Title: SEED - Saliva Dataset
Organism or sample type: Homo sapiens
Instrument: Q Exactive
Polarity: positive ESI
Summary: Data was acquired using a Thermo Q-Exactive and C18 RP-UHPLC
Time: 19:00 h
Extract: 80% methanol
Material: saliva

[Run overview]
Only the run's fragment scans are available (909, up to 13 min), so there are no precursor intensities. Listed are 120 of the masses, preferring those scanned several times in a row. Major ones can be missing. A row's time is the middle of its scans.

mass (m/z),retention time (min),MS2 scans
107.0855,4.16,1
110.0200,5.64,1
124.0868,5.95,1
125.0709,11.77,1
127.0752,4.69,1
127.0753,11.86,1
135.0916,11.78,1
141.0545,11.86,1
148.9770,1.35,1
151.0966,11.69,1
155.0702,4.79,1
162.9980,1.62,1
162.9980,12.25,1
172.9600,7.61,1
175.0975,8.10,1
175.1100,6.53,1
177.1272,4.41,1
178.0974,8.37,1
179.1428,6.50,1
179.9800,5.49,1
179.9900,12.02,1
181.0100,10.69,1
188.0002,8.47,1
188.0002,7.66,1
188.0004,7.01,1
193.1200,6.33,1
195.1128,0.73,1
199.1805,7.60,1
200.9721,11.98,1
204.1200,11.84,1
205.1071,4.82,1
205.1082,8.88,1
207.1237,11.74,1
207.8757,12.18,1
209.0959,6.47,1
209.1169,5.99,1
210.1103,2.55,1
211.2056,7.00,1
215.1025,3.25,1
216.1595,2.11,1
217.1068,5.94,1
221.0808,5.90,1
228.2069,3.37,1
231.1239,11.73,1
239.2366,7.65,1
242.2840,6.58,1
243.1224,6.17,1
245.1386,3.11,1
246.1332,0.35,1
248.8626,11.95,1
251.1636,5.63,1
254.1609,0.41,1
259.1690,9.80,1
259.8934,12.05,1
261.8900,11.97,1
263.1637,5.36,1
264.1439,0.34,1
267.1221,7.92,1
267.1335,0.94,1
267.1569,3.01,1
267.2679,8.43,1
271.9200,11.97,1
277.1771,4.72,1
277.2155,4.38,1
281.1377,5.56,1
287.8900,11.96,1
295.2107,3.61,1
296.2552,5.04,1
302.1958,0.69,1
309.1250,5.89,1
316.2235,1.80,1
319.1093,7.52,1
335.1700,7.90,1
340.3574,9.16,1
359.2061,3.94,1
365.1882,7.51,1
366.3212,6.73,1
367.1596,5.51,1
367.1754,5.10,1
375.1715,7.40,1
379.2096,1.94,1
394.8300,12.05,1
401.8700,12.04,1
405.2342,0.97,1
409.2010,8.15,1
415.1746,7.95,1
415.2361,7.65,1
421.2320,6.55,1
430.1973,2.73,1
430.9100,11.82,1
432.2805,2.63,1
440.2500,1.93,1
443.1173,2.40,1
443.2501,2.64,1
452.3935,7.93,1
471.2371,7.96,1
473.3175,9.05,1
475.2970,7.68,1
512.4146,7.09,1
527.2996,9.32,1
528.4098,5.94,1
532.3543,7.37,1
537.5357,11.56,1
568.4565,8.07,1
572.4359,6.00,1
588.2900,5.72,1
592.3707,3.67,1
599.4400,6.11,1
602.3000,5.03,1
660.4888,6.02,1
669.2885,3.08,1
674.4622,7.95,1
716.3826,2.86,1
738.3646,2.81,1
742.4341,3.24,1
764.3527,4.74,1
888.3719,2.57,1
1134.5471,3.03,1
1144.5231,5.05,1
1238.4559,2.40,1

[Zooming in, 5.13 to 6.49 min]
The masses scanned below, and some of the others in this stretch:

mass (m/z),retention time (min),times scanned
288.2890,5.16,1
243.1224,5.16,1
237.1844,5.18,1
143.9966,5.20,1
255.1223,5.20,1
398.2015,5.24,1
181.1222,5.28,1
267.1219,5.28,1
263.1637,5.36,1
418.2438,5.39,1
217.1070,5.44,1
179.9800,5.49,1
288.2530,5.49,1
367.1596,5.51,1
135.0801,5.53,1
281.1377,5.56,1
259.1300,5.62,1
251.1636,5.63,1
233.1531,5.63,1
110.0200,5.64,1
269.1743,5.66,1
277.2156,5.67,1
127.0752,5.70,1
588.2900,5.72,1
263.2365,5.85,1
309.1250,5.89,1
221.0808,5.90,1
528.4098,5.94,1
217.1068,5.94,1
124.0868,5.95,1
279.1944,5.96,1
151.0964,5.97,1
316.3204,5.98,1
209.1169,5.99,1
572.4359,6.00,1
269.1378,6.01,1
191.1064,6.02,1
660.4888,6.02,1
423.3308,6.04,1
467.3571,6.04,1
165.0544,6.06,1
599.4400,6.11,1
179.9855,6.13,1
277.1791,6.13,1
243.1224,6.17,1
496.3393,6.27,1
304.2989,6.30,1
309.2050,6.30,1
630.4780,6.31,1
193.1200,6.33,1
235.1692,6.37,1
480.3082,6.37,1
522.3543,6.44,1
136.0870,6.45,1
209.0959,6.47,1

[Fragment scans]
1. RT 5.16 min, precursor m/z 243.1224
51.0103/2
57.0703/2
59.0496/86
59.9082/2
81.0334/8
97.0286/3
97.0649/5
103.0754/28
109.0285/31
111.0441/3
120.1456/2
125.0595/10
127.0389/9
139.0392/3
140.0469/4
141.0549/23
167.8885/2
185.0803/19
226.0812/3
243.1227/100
Composition C12H19O5+; not identified further.
Annotated peaks:
- 59.0496: C3H7O+
- 81.0334: C5H5O+
- 97.0649: C6H9O+
- 103.0754: C5H11O2+
- 109.0285: C6H5O2+
- 125.0595: C7H9O2+
- 127.0389: C6H7O3+
- 141.0549: C7H9O3+
- 185.0803: C9H13O4+ (C3H6O lost)
- 243.1227: C12H19O5+ (precursor)

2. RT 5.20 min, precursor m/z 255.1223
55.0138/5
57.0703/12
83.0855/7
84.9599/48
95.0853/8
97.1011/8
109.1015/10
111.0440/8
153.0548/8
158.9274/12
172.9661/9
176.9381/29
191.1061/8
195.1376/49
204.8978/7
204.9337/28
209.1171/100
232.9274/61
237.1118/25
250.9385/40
Tentative composition C13H19O5+.

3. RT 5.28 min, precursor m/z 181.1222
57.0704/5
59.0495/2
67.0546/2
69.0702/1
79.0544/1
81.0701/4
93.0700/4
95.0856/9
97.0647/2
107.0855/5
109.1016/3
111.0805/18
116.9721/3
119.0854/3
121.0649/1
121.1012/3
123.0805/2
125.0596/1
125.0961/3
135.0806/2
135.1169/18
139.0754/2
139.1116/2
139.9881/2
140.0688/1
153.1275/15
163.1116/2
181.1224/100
Ion C11H17O2+, likely [M+H]+ of C11H16O2; structure open.
Annotated peaks:
- 57.0704: C4H9+
- 59.0495: C3H7O+
- 67.0546: C5H7+
- 69.0702: C5H9+
- 79.0544: C6H7+
- 81.0701: C6H9+
- 93.0700: C7H9+ (C4H8O2 lost)
- 95.0856: C7H11+ (C4H6O2 lost)
- 97.0647: C6H9O+ (C5H8O lost)
- 107.0855: C8H11+ (C3H6O2 lost)
- 109.1016: C8H13+ (C3H4O2 lost)
- 111.0805: C7H11O+ (C4H6O lost)
- 119.0854: C9H11+ (C2H6O2 lost)
- 121.0649: C8H9O+ (C3H8O lost)
- 121.1012: C9H13+ (C2H4O2 lost)
- 123.0805: C8H11O+ (C3H6O lost)
- 125.0596: C7H9O2+ (C4H8 lost)
- 125.0961: C8H13O+ (C3H4O lost)
- 135.0806: C9H11O+ (C2H6O lost)
- 135.1169: C10H15+ (CH2O2 lost)
- 139.0754: C8H11O2+ (C3H6 lost)
- 139.1116: C9H15O+ (C2H2O lost)
- 153.1275: C10H17O+ (CO lost)
- 163.1116: C11H15O+ (H2O lost)
- 181.1224: C11H17O2+ (precursor)

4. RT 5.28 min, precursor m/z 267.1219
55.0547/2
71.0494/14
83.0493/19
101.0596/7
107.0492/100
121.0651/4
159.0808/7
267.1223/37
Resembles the [M+H-H2O]+ spectrum of Phomopsolid B (CC=C(C)C(=O)OC1C=CC(=O)OC1C=CC(O)C(C)O, m/z 279.1227); the precursor differs by -C. Ion formula C14H19O5+. Treat the relationship as a lead only.
Annotated peaks:
- 55.0547: C4H7+
- 71.0494: C4H7O+
- 83.0493: C5H7O+
- 101.0596: C5H9O2+
- 107.0492: C7H7O+
- 121.0651: C8H9O+
- 267.1223: C14H19O5+ (precursor)

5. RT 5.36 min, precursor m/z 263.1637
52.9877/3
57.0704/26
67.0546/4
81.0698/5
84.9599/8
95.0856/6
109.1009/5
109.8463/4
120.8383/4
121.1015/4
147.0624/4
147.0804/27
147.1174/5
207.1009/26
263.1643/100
Composition C16H23O3+; not identified further.
Annotated peaks:
- 57.0704: C4H9+
- 67.0546: C5H7+
- 81.0698: C6H9+
- 95.0856: C7H11+
- 109.1009: C8H13+
- 121.1015: C9H13+
- 147.0804: C10H11O+
- 147.1174: C11H15+
- 207.1009: C12H15O3+ (C4H8 lost)
- 263.1643: C16H23O3+ (precursor)

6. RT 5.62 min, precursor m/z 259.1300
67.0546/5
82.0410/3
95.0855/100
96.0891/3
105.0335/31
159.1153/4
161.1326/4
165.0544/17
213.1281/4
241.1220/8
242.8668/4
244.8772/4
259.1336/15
Tentative composition C16H19O3+.
Annotated peaks:
- 67.0546: C5H7+
- 95.0855: C7H11+
- 105.0335: C7H5O+
- 165.0544: C9H9O3+ (C7H10 lost)
- 213.1281: C15H17O+ (CH2O2 lost)
- 241.1220: C16H17O2+ (H2O lost)
- 259.1336: C16H19O3+ (precursor)

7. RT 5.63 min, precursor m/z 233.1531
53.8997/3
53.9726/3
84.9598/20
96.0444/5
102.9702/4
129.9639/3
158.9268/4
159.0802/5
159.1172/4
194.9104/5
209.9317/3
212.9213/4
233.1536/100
Composition C15H21O2+; not identified further. This ion alone may not settle the call.

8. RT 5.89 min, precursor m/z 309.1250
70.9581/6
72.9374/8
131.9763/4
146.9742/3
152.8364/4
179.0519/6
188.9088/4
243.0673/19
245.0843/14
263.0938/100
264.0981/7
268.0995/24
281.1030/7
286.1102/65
Likely iron adduct ion: FeC14H25N2O2+.

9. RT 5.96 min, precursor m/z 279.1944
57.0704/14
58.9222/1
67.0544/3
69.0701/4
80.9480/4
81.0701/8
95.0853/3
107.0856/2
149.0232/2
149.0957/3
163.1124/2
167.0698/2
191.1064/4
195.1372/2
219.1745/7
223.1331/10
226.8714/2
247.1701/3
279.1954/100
Tentative composition C17H27O3+.
Annotated peaks:
- 57.0704: C4H9+
- 67.0544: C5H7+
- 69.0701: C5H9+
- 81.0701: C6H9+
- 95.0853: C7H11+
- 107.0856: C8H11+
- 149.0957: C10H13O+
- 163.1124: C11H15O+
- 167.0698: C9H11O3+
- 191.1064: C12H15O2+ (C5H12O lost)
- 195.1372: C12H19O2+ (C5H8O lost)
- 219.1745: C15H23O+ (C2H4O2 lost)
- 223.1331: C13H19O3+ (C4H8 lost)
- 247.1701: C16H23O2+ (CH4O lost)
- 279.1954: C17H27O3+ (precursor)

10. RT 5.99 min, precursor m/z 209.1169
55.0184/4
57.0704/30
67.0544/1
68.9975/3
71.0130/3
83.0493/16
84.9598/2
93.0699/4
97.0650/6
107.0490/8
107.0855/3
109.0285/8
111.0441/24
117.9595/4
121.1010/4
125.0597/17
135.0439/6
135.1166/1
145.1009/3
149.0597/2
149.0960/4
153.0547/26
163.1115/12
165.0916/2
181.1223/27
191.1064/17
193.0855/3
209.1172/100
Composition C12H17O3+; not identified further.
Annotated peaks:
- 55.0184: C3H3O+
- 57.0704: C4H9+
- 67.0544: C5H7+
- 68.9975: C3HO2+
- 71.0130: C3H3O2+
- 83.0493: C5H7O+
- 93.0699: C7H9+
- 97.0650: C6H9O+
- 107.0490: C7H7O+
- 107.0855: C8H11+
- 109.0285: C6H5O2+
- 111.0441: C6H7O2+ (C6H10O lost)
- 121.1010: C9H13+ (C3H4O3 lost)
- 125.0597: C7H9O2+ (C5H8O lost)
- 135.0439: C8H7O2+ (C4H10O lost)
- 135.1166: C10H15+ (C2H2O3 lost)
- 145.1009: C11H13+ (CH2O2 + H2O lost)
- 149.0597: C9H9O2+ (C3H8O lost)
- 149.0960: C10H13O+ (C2H4O2 lost)
- 153.0547: C8H9O3+ (C4H8 lost)
- 163.1115: C11H15O+ (CH2O2 lost)
- 165.0916: C10H13O2+ (C2H4O lost)
- 181.1223: C11H17O2+ (CO lost)
- 191.1064: C12H15O2+ (H2O lost)
- 193.0855: C11H13O3+ (CH4 lost)
- 209.1172: C12H17O3+ (precursor)

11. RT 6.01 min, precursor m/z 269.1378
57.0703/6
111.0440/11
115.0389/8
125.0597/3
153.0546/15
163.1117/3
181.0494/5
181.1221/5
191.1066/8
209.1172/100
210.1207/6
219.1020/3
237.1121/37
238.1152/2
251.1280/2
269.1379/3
Composition C14H21O5+; not identified further.
Annotated peaks:
- 57.0703: C4H9+
- 111.0440: C6H7O2+
- 115.0389: C5H7O3+
- 153.0546: C8H9O3+
- 181.0494: C9H9O4+ (C5H12O lost)
- 181.1221: C11H17O2+ (C3H4O3 lost)
- 191.1066: C12H15O2+ (C2H6O3 lost)
- 209.1172: C12H17O3+ (C2H4O2 lost)
- 237.1121: C13H17O4+ (CH4O lost)
- 269.1379: C14H21O5+ (precursor)

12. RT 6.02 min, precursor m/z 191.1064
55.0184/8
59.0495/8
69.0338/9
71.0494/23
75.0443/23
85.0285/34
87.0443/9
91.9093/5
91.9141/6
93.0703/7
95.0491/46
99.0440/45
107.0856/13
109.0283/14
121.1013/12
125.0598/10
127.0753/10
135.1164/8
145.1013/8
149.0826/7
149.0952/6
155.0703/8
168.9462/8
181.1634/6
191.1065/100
Composition C12H15O2+; not identified further.
Annotated peaks:
- 55.0184: C3H3O+
- 59.0495: C3H7O+
- 69.0338: C4H5O+
- 71.0494: C4H7O+
- 75.0443: C3H7O2+
- 85.0285: C4H5O2+
- 87.0443: C4H7O2+
- 93.0703: C7H9+ (C5H6O2 lost)
- 95.0491: C6H7O+ (C6H8O lost)
- 99.0440: C5H7O2+ (C7H8 lost)
- 107.0856: C8H11+ (C4H4O2 lost)
- 109.0283: C6H5O2+ (C6H10 lost)
- 121.1013: C9H13+ (C3H2O2 lost)
- 125.0598: C7H9O2+ (C5H6 lost)
- 127.0753: C7H11O2+ (C5H4 lost)
- 135.1164: C10H15+ (C2O2 lost)
- 145.1013: C11H13+ (CH2O2 lost)
- 149.0952: C10H13O+ (C2H2O lost)
- 191.1065: C12H15O2+ (precursor)

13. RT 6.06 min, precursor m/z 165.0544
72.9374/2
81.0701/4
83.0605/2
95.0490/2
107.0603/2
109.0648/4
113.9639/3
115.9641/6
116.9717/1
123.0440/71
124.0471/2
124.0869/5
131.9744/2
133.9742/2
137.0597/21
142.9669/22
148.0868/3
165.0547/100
Composition C9H9O3+; not identified further.
Annotated peaks:
- 81.0701: C6H9+ (C3O3 lost)
- 109.0648: C7H9O+ (C2O2 lost)
- 123.0440: C7H7O2+ (C2H2O lost)
- 137.0597: C8H9O2+ (CO lost)
- 165.0547: C9H9O3+ (precursor)

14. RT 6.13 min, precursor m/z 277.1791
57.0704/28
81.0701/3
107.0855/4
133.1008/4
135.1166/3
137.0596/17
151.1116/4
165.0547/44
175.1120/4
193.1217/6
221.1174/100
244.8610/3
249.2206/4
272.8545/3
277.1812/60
Ion C17H25O3+, likely [M+H]+ of C17H24O3; structure open.
Annotated peaks:
- 57.0704: C4H9+
- 137.0596: C8H9O2+
- 151.1116: C10H15O+
- 165.0547: C9H9O3+
- 193.1217: C12H17O2+ (C5H8O lost)
- 221.1174: C13H17O3+ (C4H8 lost)
- 277.1812: C17H25O3+ (precursor)
Possible structures for C17H24O3 [M+H]+ (probability):
- 1-(3,5-ditert-butyl-4-hydroxyphenyl)propane-1,2-dione, CC(=O)C(=O)c1cc(C(C)(C)C)c(O)c(C(C)(C)C)c1: 0.10
- CC(C)(C)C1=CC(=CC(=O)CO)C=C(C(C)(C)C)C1=O: 0.03
- not listed: 0.87

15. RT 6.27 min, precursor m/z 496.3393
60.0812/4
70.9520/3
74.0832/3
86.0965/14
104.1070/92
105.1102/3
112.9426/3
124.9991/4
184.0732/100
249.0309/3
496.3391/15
Lipid: LPC 16:0 (C24H50NO7P, [M+H]+).
Annotated peaks:
- 86.0965: C5H12N+
- 104.1070: C5H14NO+
- 184.0732: C5H15NO4P+
- 496.3391: C24H51NO7P+ (precursor)

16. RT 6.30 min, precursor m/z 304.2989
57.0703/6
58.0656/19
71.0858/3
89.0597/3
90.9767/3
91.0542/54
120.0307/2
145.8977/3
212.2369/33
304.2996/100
Benzododecinium, CCCCCCCCCCCC[N+](C)(C)Cc1ccccc1 or a close isomer (C21H38N, [M]+). Likely class: Benzene and substituted derivatives.
Annotated peaks:
- 57.0703: C4H9+
- 58.0656: C3H8N+
- 71.0858: C5H11+
- 91.0542: C7H7+
- 212.2369: C14H30N+ (C7H8 lost)
- 304.2996: C21H38N+ (precursor)

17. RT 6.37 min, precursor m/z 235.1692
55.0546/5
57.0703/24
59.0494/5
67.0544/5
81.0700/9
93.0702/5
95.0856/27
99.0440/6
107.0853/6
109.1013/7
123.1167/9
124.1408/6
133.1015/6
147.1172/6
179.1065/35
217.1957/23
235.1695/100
Ion C15H23O2+, likely [M+H]+ of C15H22O2; structure open.
Annotated peaks:
- 55.0546: C4H7+
- 57.0703: C4H9+
- 59.0494: C3H7O+
- 67.0544: C5H7+
- 81.0700: C6H9+
- 93.0702: C7H9+
- 95.0856: C7H11+
- 99.0440: C5H7O2+
- 107.0853: C8H11+
- 109.1013: C8H13+
- 123.1167: C9H15+
- 133.1015: C10H13+
- 147.1172: C11H15+ (C4H8O2 lost)
- 179.1065: C11H15O2+ (C4H8 lost)
- 235.1695: C15H23O2+ (precursor)
Possible structures for C15H22O2 [M+H]+ (probability):
- 3,5-Ditert-butyl-4-hydroxybenzaldehyde, CC(C)(C)c1cc(C=O)cc(C(C)(C)C)c1O: 0.22
- 3,5-Di-tert-butylsalicylaldehyde, CC(C)(C)c1cc(C=O)c(O)c(C(C)(C)C)c1: 0.13
- 3,5-Di-tert-butylbenzoic acid, CC(C)(C)c1cc(C(=O)O)cc(C(C)(C)C)c1: 0.04
- not listed: 0.61

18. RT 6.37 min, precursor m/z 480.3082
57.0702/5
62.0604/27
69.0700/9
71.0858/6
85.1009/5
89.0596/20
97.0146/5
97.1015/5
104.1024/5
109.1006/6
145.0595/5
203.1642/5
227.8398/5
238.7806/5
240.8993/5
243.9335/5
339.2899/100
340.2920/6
Level 3: LPE 18:1 | C23H46NO7P | [M+H]+.
Annotated peaks:
- 57.0702: C4H9+
- 62.0604: C2H8NO+
- 69.0700: C5H9+
- 71.0858: C5H11+
- 85.1009: C6H13+
- 89.0596: C4H9O2+
- 97.1015: C7H13+
- 109.1006: C8H13+
- 203.1642: C11H23O3+
- 339.2899: C21H39O3+

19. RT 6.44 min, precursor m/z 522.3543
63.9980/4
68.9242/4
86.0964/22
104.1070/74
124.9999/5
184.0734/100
Level 3: LPC 18:1 | C26H52NO7P | [M+H]+.
Annotated peaks:
- 86.0964: C5H12N+
- 104.1070: C5H14NO+
- 124.9999: C2H6O4P+
- 184.0734: C5H15NO4P+

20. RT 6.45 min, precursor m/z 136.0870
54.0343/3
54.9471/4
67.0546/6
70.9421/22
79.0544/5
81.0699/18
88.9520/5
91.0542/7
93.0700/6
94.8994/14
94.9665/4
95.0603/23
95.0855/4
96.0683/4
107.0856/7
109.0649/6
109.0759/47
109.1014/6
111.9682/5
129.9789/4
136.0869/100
Composition C7H10N3+; not identified further.
Annotated peaks:
- 54.0343: C3H4N+ (C4H6N2 lost)
- 67.0546: C5H7+ (C2H3N3 lost)
- 79.0544: C6H7+ (CH3N3 lost)
- 81.0699: C6H9+ (CHN3 lost)
- 95.0603: C5H7N2+ (C2H3N lost)
- 109.0759: C6H9N2+ (HCN lost)
- 136.0869: C7H10N3+ (precursor)

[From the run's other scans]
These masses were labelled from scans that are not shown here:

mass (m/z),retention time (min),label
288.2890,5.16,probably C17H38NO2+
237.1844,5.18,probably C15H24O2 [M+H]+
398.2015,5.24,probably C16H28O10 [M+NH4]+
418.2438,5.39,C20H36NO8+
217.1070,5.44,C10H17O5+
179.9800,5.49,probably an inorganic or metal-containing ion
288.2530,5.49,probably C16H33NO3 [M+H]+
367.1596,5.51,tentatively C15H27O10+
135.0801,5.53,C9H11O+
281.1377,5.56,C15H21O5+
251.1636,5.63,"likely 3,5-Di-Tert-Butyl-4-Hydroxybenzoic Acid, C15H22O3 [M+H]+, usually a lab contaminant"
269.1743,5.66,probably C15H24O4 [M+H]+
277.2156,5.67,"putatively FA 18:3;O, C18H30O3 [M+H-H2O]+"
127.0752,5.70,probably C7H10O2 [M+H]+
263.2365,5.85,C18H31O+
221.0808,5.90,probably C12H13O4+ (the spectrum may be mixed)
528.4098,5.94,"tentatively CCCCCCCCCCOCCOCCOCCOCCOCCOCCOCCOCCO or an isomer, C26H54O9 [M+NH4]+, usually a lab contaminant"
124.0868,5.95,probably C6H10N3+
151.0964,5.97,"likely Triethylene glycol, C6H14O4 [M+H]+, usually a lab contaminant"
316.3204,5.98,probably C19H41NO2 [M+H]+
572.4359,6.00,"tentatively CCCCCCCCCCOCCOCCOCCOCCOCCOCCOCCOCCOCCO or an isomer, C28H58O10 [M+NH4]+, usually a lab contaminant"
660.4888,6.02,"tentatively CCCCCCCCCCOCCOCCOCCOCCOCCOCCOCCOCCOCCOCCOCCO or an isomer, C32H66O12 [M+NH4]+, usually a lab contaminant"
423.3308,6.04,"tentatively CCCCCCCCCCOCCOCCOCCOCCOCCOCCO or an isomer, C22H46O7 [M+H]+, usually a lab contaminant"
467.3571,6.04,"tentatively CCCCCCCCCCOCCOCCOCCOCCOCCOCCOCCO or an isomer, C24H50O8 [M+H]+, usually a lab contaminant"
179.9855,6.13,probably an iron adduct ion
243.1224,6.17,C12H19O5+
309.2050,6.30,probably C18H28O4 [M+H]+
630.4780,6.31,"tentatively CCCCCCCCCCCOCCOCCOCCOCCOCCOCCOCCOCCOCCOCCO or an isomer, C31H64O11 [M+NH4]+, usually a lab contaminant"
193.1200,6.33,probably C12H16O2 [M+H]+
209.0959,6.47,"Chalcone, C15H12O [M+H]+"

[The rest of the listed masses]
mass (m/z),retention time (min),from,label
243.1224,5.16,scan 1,C12H19O5+
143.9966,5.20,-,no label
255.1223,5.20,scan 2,tentatively C13H19O5+
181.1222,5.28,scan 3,probably C11H16O2 [M+H]+
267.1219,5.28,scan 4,C14H19O5+
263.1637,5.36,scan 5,C16H23O3+
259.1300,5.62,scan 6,tentatively C16H19O3+
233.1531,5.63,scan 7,probably C15H21O2+
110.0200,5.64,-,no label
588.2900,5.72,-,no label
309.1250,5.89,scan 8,probably an iron adduct ion
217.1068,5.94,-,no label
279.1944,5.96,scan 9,tentatively C17H27O3+
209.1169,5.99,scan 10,C12H17O3+
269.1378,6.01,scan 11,C14H21O5+
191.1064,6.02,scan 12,C12H15O2+
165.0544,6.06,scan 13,C9H9O3+
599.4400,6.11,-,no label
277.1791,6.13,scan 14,probably C17H24O3 [M+H]+
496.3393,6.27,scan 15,"LPC 16:0, C24H50NO7P [M+H]+"
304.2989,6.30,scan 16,"Benzododecinium or an isomer, C21H38N [M]+, usually a lab contaminant"
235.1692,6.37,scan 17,probably C15H22O2 [M+H]+
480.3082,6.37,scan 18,"LPE 18:1, C23H46NO7P [M+H]+"
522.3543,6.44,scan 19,"LPC 18:1, C26H52NO7P [M+H]+"
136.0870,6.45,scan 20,C7H10N3+